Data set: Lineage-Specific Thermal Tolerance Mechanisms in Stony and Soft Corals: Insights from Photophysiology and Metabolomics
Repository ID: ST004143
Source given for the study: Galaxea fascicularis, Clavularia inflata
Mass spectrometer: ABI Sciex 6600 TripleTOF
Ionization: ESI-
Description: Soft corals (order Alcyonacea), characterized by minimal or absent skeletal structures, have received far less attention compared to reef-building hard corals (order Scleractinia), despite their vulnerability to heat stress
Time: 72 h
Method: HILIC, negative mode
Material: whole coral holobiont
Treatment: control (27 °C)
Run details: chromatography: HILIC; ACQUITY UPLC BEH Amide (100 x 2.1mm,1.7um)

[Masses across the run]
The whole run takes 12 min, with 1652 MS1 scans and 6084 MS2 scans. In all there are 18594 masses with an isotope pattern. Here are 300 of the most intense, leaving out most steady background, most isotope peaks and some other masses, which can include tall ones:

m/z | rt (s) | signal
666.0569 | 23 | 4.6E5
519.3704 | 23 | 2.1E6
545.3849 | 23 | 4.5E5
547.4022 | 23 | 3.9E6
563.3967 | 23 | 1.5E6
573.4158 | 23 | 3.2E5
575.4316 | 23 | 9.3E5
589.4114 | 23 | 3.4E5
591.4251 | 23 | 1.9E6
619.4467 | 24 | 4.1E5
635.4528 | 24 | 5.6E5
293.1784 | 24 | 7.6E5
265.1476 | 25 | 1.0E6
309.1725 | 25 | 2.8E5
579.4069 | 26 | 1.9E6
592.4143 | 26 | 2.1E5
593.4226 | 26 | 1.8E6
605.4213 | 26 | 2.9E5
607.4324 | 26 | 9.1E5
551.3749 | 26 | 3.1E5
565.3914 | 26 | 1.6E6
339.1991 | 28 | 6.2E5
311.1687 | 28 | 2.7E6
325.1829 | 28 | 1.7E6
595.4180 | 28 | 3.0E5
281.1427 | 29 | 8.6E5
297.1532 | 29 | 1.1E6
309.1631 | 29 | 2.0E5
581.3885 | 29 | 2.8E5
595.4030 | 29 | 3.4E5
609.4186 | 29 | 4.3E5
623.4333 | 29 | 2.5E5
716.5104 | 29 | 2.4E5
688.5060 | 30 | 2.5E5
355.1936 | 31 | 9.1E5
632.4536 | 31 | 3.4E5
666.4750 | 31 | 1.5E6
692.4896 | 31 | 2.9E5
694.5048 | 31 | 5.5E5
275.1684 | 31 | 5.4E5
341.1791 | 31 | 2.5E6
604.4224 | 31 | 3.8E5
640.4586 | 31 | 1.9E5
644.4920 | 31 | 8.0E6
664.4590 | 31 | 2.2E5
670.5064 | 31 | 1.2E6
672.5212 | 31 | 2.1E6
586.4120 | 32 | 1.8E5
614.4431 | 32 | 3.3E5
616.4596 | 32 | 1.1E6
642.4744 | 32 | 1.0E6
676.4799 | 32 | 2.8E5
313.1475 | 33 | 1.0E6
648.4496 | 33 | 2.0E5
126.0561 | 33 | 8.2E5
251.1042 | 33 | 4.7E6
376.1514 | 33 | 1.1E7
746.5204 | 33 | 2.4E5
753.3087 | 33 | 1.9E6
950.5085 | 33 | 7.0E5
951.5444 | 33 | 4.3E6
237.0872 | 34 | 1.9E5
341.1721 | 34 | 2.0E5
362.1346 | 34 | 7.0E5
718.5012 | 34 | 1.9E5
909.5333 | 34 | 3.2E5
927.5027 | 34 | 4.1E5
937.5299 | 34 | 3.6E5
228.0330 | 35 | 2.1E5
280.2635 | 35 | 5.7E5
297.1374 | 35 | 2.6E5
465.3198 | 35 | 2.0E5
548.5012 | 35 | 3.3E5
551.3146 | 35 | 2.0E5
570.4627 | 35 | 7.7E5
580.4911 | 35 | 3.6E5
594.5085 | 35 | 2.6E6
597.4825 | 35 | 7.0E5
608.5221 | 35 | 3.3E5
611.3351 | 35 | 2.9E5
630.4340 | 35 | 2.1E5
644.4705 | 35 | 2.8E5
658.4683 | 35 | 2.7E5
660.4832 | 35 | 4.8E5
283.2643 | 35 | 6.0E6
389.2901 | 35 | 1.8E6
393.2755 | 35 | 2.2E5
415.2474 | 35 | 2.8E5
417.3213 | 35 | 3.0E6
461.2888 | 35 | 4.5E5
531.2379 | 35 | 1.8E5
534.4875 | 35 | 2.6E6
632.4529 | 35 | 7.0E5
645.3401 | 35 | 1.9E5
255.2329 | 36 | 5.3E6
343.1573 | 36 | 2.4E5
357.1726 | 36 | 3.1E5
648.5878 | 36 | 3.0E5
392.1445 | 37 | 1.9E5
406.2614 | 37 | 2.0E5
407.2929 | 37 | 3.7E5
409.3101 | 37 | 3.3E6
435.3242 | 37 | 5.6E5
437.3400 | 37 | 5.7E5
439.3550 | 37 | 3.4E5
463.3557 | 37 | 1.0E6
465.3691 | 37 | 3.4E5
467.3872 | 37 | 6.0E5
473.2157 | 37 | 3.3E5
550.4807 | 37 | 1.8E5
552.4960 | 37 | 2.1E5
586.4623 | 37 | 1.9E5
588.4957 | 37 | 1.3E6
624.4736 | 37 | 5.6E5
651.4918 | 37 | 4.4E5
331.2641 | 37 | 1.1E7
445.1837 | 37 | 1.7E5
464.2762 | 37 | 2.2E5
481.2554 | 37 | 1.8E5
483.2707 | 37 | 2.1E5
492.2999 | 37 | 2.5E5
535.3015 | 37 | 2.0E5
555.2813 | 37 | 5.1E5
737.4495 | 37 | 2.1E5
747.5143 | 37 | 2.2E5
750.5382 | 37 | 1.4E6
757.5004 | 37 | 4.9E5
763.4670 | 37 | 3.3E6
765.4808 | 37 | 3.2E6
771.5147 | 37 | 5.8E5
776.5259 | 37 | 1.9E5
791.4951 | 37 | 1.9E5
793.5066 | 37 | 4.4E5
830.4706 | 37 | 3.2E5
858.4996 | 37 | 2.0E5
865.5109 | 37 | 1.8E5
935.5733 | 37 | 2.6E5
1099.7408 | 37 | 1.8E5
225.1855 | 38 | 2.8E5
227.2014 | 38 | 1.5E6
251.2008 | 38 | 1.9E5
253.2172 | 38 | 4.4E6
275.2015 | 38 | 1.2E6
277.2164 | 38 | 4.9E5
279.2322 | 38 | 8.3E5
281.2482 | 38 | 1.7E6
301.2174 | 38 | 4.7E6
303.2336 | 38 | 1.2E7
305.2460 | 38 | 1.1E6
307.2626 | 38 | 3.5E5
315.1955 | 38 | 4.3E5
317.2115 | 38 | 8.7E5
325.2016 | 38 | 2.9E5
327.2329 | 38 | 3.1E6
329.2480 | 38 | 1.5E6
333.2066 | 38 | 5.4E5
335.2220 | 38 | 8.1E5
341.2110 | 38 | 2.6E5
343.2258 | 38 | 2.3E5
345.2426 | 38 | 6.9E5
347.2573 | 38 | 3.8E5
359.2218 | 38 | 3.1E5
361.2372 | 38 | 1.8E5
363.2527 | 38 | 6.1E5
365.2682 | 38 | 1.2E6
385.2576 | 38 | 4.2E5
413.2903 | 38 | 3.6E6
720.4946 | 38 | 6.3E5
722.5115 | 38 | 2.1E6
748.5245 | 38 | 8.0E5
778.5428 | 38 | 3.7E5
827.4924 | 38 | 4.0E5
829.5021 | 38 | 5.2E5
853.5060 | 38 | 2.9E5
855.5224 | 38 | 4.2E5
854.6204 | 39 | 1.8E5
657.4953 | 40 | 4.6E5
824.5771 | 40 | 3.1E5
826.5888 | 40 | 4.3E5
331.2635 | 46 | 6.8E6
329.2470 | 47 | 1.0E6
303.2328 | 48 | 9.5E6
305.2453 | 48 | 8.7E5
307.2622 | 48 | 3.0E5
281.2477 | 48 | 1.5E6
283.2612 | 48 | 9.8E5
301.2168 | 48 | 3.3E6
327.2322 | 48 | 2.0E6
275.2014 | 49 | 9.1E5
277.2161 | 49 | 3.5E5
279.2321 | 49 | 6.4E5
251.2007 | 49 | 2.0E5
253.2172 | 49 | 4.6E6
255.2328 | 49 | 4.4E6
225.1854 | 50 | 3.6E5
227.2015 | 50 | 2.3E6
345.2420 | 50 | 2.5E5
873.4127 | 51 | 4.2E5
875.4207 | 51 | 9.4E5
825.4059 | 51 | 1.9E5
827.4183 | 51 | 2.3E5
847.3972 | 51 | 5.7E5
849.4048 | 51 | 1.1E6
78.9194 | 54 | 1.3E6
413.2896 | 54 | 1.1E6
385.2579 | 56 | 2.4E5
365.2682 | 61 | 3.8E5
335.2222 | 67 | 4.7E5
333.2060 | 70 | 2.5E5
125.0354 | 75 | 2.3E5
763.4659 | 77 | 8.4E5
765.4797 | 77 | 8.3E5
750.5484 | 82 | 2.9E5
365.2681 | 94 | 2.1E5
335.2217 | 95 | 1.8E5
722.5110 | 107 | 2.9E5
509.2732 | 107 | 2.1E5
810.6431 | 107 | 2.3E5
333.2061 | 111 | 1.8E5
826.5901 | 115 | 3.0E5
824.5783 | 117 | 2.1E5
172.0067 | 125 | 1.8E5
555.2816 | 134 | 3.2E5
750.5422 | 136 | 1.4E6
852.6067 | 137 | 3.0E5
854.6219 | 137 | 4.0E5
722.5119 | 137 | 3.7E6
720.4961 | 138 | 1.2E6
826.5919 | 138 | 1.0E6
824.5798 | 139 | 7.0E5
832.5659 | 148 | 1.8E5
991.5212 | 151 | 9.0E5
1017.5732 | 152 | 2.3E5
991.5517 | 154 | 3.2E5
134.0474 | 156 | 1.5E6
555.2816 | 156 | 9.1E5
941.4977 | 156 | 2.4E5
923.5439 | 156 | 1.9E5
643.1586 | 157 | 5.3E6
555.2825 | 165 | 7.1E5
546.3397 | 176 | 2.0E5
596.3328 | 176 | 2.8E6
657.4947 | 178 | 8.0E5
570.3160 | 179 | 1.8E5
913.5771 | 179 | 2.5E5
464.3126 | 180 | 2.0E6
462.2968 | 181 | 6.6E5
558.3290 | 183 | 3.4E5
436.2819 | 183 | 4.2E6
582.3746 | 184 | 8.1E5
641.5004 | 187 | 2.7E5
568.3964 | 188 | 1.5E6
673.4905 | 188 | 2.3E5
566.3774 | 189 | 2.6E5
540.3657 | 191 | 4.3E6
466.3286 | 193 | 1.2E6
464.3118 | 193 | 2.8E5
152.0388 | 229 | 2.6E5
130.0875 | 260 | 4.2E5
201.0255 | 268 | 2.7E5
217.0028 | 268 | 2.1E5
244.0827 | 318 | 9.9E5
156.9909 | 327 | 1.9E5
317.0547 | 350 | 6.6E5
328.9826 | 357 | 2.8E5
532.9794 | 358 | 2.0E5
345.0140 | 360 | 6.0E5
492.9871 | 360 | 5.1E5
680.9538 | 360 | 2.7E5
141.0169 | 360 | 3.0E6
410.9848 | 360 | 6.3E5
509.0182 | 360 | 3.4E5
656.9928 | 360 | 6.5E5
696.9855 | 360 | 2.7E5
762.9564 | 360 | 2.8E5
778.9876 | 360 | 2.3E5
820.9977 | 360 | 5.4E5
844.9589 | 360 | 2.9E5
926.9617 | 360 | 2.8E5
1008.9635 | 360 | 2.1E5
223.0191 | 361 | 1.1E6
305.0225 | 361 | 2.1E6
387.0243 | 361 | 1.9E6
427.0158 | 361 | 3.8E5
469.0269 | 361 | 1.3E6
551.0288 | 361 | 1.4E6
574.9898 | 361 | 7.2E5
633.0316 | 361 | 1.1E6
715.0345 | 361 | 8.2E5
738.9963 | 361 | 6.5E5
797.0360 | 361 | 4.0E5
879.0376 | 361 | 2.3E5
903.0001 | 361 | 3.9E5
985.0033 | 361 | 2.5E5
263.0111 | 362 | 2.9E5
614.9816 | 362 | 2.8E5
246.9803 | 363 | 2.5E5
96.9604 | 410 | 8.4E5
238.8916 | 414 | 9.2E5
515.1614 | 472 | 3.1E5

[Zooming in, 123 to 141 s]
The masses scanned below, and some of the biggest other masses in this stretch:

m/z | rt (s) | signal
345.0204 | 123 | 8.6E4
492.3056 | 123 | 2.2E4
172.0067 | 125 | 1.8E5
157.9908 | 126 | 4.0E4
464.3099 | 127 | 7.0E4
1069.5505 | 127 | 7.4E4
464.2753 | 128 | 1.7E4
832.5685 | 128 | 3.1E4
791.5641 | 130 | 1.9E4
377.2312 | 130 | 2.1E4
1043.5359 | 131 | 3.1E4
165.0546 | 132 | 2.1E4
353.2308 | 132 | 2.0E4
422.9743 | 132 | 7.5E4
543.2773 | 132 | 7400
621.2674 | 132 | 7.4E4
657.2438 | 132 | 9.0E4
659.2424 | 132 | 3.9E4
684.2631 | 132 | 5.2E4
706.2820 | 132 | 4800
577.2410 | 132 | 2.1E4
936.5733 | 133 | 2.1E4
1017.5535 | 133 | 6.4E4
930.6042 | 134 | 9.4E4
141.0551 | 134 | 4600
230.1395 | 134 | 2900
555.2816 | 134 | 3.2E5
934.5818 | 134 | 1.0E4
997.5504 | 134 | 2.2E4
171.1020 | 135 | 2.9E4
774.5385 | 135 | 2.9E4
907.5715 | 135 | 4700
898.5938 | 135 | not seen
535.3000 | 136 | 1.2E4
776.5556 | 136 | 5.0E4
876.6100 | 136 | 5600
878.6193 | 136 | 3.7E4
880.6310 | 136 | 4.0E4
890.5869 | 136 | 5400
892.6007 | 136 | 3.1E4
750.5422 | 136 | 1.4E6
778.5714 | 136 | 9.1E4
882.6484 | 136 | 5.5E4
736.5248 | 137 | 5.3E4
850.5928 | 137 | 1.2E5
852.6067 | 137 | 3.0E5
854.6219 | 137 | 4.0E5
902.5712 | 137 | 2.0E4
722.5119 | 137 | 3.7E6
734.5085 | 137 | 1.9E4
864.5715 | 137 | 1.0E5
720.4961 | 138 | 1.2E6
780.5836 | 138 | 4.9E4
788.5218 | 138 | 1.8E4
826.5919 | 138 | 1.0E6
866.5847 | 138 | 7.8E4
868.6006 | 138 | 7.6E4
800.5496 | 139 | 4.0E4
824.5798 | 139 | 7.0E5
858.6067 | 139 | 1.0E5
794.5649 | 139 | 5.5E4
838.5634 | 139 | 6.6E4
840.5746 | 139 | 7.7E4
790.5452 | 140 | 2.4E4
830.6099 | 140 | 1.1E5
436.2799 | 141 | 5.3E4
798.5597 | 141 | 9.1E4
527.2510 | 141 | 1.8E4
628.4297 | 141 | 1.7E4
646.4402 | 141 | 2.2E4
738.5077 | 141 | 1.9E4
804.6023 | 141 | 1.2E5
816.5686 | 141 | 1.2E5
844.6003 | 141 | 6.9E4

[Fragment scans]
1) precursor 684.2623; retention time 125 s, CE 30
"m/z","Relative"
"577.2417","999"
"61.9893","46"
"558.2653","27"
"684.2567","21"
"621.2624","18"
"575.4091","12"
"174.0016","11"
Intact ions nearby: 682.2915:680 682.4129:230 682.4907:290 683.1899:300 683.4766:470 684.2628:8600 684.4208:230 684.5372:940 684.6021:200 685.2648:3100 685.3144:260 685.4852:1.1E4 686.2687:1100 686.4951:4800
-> Candidate ion formulas, none certain: C28H47NO16P-, score 0.40. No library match.

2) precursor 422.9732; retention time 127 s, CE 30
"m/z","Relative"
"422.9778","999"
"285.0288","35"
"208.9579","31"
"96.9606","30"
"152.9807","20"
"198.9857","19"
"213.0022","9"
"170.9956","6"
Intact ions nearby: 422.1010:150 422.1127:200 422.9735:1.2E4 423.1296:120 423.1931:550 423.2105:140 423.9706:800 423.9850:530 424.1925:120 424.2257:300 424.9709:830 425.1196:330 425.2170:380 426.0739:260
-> Reads as inorganic or metal-containing ion. A better scan would help confirm this.

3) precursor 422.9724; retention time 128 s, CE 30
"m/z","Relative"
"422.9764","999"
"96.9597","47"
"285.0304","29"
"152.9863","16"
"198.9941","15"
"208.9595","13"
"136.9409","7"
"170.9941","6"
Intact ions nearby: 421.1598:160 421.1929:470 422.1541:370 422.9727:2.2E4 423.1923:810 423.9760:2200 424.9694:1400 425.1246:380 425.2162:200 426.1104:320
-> Reads as inorganic or metal-containing ion. A better scan would help confirm this.

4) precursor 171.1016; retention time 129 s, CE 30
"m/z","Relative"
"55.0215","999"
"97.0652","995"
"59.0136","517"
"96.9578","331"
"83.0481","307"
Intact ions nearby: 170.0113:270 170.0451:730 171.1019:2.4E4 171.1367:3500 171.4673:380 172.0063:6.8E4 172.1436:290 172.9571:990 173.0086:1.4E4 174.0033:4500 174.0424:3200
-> Ion formula C9H15O3-; adduct and structure open. Some main peaks are unassigned, so the spectrum may be mixed.

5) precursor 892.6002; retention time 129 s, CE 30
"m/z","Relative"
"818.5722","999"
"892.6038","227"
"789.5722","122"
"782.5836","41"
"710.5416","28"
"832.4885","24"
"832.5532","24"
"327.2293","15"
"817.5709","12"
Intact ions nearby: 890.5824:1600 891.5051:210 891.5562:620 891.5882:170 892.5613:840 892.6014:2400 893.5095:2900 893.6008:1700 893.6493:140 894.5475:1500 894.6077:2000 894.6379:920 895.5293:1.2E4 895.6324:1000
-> Best ion formula, uncertain: C50H87NO10P-. Class: Glycerophospholipids. A better scan would help confirm this.

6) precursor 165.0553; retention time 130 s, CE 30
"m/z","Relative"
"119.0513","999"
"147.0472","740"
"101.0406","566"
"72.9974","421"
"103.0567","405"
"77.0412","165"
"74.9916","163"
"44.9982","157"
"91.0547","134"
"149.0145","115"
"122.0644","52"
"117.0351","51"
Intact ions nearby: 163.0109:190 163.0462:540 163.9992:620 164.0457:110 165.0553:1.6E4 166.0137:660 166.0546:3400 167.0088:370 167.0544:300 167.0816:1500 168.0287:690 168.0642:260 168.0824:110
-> Precursor loses CH2O2 to 119.0513, CH2O2 + H2O to 101.0406, C2H2O3 to 91.0547. Best ion formula, uncertain: C9H9O3-. This ion alone may not settle the call.

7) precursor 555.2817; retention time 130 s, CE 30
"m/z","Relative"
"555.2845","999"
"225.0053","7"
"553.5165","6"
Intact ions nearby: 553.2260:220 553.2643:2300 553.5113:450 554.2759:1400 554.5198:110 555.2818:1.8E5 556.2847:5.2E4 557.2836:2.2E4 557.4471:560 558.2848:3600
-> A weak lead: SQMG 16:0, C25H48O11S, [M-H]-.

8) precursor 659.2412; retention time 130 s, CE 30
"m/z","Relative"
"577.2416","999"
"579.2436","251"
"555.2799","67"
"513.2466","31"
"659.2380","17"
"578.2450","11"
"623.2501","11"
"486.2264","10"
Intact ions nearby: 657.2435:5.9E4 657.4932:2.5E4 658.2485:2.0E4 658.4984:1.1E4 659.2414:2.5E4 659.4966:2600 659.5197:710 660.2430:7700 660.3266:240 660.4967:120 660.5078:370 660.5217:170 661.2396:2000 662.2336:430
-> Candidate ion formulas, none certain: C30H44O14P-, score 0.69. Top candidate: [M-H]- of C30H45O14P. If C30H44O14P-: peaks explained: 577.2416 C26H42O12P-, 555.2799 C28H43O11-. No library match.

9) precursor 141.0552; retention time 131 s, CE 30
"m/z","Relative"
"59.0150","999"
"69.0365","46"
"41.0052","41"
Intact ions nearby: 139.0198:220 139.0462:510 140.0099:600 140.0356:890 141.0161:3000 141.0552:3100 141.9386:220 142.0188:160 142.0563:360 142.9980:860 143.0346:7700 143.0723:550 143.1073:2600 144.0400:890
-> Ion formula C7H9O3-; adduct and structure open. This ion alone may not settle the call. The spectrum may be mixed.

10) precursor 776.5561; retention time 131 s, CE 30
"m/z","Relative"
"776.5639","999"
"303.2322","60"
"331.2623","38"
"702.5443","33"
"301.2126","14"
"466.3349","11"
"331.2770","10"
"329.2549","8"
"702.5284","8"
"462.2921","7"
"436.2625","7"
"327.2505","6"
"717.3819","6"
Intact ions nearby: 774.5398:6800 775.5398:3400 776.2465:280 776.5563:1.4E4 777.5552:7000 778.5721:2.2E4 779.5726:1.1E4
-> C45H79NO7P-; most likely C45H80NO7P as [M-H]-. No structure assigned. Class: Glycerophospholipids.

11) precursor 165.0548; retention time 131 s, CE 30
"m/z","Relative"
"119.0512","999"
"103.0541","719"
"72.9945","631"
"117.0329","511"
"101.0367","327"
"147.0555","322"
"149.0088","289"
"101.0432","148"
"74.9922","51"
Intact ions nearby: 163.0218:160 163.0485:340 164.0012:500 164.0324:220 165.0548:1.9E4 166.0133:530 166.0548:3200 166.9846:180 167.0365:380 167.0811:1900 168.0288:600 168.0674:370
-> Best ion formula, uncertain: C9H9O3-. This ion alone may not settle the call.

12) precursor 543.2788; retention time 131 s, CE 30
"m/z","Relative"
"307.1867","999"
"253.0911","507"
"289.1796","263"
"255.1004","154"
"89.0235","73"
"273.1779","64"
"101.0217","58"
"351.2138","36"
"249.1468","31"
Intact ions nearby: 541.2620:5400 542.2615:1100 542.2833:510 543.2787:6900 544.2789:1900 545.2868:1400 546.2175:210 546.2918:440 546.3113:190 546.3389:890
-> Best ion formula, uncertain: C23H39N6O9-. This spectrum alone may not be enough to confirm it.

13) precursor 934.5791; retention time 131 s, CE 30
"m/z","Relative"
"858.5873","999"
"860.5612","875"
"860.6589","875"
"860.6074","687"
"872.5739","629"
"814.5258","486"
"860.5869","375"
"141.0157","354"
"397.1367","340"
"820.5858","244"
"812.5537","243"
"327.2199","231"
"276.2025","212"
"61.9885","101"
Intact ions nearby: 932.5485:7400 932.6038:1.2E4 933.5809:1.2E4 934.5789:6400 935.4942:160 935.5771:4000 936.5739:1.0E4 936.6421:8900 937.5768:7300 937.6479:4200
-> Best ion formula, uncertain: C51H85NO12P-.

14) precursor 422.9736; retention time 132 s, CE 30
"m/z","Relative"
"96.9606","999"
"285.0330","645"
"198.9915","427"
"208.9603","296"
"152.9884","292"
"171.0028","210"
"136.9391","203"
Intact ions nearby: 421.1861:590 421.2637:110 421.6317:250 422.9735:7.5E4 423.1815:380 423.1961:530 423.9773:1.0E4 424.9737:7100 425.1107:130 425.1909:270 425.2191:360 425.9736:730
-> Reads as inorganic or metal-containing ion. A better scan would help confirm this.

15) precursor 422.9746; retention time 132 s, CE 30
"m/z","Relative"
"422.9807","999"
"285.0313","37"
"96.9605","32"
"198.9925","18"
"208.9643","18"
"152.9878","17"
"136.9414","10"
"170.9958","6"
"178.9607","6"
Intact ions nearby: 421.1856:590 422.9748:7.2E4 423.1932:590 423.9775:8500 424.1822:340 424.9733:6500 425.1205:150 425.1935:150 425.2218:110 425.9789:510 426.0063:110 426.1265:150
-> Reads as inorganic or metal-containing ion. A better scan would help confirm this.

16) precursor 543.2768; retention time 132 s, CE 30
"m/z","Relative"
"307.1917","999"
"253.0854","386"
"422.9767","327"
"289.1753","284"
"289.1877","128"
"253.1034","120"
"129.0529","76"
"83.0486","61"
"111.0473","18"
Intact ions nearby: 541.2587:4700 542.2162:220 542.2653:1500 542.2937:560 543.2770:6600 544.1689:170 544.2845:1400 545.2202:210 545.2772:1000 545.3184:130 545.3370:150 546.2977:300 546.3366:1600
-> Best ion formula, uncertain: C27H43O11-. A better scan would help confirm this.

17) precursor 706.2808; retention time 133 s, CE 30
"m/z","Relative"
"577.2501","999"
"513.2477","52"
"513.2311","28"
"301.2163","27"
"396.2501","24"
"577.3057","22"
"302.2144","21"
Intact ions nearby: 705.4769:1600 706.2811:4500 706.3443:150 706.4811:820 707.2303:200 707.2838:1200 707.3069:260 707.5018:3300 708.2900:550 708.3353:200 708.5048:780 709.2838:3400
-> Candidate ion formulas, none certain: C31H49NO15P-, score 0.55. Top candidate: [M-H]- of C31H50NO15P. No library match.

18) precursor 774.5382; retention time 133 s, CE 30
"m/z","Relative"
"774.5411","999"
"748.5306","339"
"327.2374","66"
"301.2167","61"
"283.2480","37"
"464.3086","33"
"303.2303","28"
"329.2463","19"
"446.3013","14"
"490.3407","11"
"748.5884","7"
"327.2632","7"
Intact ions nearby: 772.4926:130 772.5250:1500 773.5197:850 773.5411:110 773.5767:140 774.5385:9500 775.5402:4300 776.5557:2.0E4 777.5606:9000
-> C45H77NO7P-; most likely C45H78NO7P as [M-H]-. No structure assigned. Class: Glycerophospholipids. A better scan would help confirm this.

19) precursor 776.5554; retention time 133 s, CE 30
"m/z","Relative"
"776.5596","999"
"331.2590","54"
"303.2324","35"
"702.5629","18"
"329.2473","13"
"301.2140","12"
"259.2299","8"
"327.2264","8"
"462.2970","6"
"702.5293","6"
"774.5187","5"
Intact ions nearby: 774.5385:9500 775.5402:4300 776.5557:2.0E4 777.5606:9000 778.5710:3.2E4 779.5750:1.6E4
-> Ion formula C45H79NO7P-; adduct and structure open. Class: Glycerophospholipids.

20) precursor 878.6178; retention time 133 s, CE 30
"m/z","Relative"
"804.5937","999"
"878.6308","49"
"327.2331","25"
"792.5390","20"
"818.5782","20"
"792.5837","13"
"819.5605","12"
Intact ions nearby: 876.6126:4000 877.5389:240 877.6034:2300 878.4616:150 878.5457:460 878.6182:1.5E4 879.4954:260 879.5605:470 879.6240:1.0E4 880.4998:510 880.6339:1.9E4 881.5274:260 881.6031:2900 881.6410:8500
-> Best ion formula, uncertain: C50H87NO9P-. What was isolated is the M+2 isotope of that ion.

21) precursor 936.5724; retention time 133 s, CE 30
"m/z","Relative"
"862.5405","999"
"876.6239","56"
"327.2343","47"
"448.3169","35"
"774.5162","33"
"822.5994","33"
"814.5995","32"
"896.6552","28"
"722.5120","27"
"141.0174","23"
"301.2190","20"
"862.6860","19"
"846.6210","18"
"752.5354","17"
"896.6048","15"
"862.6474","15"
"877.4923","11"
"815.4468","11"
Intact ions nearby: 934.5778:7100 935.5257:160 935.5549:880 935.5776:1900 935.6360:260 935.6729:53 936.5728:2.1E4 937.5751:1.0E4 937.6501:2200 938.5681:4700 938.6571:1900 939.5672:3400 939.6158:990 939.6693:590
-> Probably PC 44:12, C52H80NO8P, as [M+CH3COO]-.

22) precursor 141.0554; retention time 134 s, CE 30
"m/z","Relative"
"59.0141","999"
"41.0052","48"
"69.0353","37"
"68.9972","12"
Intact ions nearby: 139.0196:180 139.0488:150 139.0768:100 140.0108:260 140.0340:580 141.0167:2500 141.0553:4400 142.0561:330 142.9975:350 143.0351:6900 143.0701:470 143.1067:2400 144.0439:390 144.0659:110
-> C7H9O3-; most likely C7H10O3 as [M-H]-. No structure assigned.

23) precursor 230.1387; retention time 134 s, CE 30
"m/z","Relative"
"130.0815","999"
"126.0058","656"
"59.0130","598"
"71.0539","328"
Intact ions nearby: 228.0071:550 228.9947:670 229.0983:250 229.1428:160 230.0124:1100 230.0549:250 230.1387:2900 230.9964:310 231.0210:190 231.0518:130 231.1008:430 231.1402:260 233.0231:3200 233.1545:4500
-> C11H20NO4-; most likely C11H21NO4 as [M-H]-. No structure assigned. Some main peaks are unassigned, so the spectrum may be mixed.

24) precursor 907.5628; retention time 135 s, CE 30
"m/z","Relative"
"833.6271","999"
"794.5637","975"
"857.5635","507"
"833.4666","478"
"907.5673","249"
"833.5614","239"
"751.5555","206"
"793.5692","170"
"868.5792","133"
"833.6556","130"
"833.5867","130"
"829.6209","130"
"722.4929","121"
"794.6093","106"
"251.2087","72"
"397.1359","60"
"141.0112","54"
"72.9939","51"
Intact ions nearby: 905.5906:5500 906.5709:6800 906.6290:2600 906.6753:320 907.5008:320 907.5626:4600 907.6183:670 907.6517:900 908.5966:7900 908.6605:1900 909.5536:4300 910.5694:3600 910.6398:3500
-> Precursor loses C2H2O3 to 833.5614. Fragments with one fitting formula: 72.9939 C2HO3-. No confident formula. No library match.

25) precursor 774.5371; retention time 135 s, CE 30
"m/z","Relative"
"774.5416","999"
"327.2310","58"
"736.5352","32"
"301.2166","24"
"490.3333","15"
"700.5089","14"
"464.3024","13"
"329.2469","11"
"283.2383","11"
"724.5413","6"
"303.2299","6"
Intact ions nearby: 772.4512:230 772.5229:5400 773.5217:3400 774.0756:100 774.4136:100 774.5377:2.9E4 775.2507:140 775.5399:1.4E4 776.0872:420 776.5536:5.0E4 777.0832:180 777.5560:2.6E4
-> C45H77NO7P-; most likely C45H78NO7P as [M-H]-. No structure assigned. Class: Glycerophospholipids. A better scan would help confirm this.

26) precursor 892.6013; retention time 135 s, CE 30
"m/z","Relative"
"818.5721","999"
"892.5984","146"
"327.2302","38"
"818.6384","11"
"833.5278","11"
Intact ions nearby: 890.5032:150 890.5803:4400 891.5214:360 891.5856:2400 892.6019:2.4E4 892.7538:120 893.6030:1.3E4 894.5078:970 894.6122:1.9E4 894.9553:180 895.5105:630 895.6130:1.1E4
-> [M+CH3COO]- of PC 40:6, C48H84NO8P.

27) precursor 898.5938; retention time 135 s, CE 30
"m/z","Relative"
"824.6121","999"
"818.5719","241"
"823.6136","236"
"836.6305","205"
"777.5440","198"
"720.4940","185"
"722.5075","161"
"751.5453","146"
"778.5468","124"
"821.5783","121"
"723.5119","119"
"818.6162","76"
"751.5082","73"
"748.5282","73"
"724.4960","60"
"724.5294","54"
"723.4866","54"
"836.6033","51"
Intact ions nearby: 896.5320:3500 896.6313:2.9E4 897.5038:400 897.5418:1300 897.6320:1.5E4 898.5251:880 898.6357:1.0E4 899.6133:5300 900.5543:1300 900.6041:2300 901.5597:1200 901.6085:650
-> Best ion formula, uncertain: C50H86NNaO9P-. This ion alone may not settle the call.

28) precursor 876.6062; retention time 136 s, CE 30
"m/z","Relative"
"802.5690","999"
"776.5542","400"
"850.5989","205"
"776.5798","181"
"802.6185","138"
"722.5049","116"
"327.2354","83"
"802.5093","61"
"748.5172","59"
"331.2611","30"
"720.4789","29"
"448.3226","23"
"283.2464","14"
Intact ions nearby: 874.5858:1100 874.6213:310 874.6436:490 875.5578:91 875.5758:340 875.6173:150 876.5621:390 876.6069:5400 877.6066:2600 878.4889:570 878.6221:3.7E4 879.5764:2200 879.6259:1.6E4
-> Best ion formula, uncertain: C48H88NNaO9P-. This ion alone may not settle the call.

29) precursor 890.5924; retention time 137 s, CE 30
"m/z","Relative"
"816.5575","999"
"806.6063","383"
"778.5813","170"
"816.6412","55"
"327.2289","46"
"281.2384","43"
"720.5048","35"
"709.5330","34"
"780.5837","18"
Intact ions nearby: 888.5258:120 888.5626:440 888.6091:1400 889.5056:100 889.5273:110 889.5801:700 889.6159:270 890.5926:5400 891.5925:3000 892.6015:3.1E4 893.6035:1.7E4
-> Fragment formulas: 806.6063 C47H85NO7P-, 327.2289 C15H36O5P-. Best ion formula, uncertain: C50H85NO10P-. Class: Glycerophospholipids.

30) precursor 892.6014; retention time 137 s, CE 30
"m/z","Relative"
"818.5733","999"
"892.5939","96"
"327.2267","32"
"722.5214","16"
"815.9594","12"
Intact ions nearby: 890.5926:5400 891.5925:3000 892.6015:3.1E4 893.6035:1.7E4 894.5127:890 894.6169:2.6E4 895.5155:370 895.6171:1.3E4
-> [M+CH3COO]- of PC 40:6, C48H84NO8P.

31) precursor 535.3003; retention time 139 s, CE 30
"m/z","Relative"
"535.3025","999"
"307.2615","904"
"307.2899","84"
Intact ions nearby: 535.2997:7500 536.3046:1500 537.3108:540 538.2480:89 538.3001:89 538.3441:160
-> Best ion formula, uncertain: C26H48O9P-. A better scan would help confirm this.

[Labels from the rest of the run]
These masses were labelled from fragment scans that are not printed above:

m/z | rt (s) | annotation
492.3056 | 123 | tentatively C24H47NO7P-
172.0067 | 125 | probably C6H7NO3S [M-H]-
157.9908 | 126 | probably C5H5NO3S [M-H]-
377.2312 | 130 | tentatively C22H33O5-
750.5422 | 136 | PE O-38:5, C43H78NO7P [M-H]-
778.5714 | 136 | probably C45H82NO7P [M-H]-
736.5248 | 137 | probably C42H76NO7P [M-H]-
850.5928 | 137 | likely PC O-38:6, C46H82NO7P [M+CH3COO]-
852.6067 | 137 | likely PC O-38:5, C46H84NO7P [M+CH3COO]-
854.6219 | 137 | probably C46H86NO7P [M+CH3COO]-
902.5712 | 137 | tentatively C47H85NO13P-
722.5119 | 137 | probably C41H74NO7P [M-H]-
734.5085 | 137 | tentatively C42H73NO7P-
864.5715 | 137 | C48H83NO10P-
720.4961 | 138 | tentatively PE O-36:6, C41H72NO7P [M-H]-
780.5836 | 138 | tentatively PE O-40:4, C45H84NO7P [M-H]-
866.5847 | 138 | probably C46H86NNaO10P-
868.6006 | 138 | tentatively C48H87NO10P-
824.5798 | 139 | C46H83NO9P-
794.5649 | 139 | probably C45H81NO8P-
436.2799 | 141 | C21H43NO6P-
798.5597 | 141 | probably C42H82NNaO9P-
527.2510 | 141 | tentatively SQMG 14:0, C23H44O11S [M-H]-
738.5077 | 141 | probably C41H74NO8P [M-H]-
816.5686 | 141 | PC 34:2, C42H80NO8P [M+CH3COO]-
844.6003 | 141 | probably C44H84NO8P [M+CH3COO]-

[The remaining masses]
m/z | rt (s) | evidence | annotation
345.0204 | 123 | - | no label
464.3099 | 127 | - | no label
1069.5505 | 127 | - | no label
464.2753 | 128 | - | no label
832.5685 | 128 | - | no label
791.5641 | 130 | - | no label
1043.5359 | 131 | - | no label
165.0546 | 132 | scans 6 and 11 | tentatively C9H9O3-
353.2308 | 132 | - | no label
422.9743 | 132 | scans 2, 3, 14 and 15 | probably an inorganic or metal-containing ion
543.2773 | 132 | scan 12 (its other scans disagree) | tentatively C23H39N6O9-
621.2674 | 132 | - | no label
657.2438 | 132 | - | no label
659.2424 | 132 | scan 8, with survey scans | probably an isotope peak of 657.2438
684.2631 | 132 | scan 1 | no label
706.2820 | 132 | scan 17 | no label
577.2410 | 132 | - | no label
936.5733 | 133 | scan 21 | likely PC 44:12, C52H80NO8P [M+CH3COO]-
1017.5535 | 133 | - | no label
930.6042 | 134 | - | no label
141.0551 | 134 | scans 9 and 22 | probably C7H10O3 [M-H]-
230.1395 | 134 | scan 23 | probably C11H21NO4 [M-H]- (the spectrum may be mixed)
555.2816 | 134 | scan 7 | tentatively SQMG 16:0, C25H48O11S [M-H]-
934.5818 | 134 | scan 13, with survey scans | probably an isotope peak of 932.5828, and not the ion that its scan alone suggests
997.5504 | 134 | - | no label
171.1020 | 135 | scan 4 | probably C9H15O3- (the spectrum may be mixed)
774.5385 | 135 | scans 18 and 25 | probably C45H78NO7P [M-H]-
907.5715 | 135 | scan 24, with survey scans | probably an isotope peak of 906.5717
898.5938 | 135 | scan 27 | tentatively C50H86NNaO9P- (not in the survey scan, so doubtful)
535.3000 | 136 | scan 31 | tentatively C26H48O9P-
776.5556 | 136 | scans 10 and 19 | probably C45H80NO7P [M-H]-
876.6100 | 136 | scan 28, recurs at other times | tentatively C48H88NNaO9P- (perhaps background, or a peak's tail)
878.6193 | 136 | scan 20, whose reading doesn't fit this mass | no label
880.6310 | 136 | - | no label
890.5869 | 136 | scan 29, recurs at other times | tentatively C50H85NO10P- (perhaps background, or a peak's tail)
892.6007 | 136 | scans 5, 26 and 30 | PC 40:6, C48H84NO8P [M+CH3COO]-
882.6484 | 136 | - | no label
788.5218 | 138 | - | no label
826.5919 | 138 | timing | probably [M+HCOO]- of the molecule that gives 780.5836 (tentatively PE O-40:4)
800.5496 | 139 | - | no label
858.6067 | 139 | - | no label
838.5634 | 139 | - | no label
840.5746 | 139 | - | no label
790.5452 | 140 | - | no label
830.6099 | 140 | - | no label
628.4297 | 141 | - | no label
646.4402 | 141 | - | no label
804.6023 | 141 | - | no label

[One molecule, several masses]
- At 138 s, 2 masses probably come from one molecule, tentatively PE O-40:4 (C45H84NO7P): 780.5836 [M-H]- and 826.5919 [M+HCOO]-.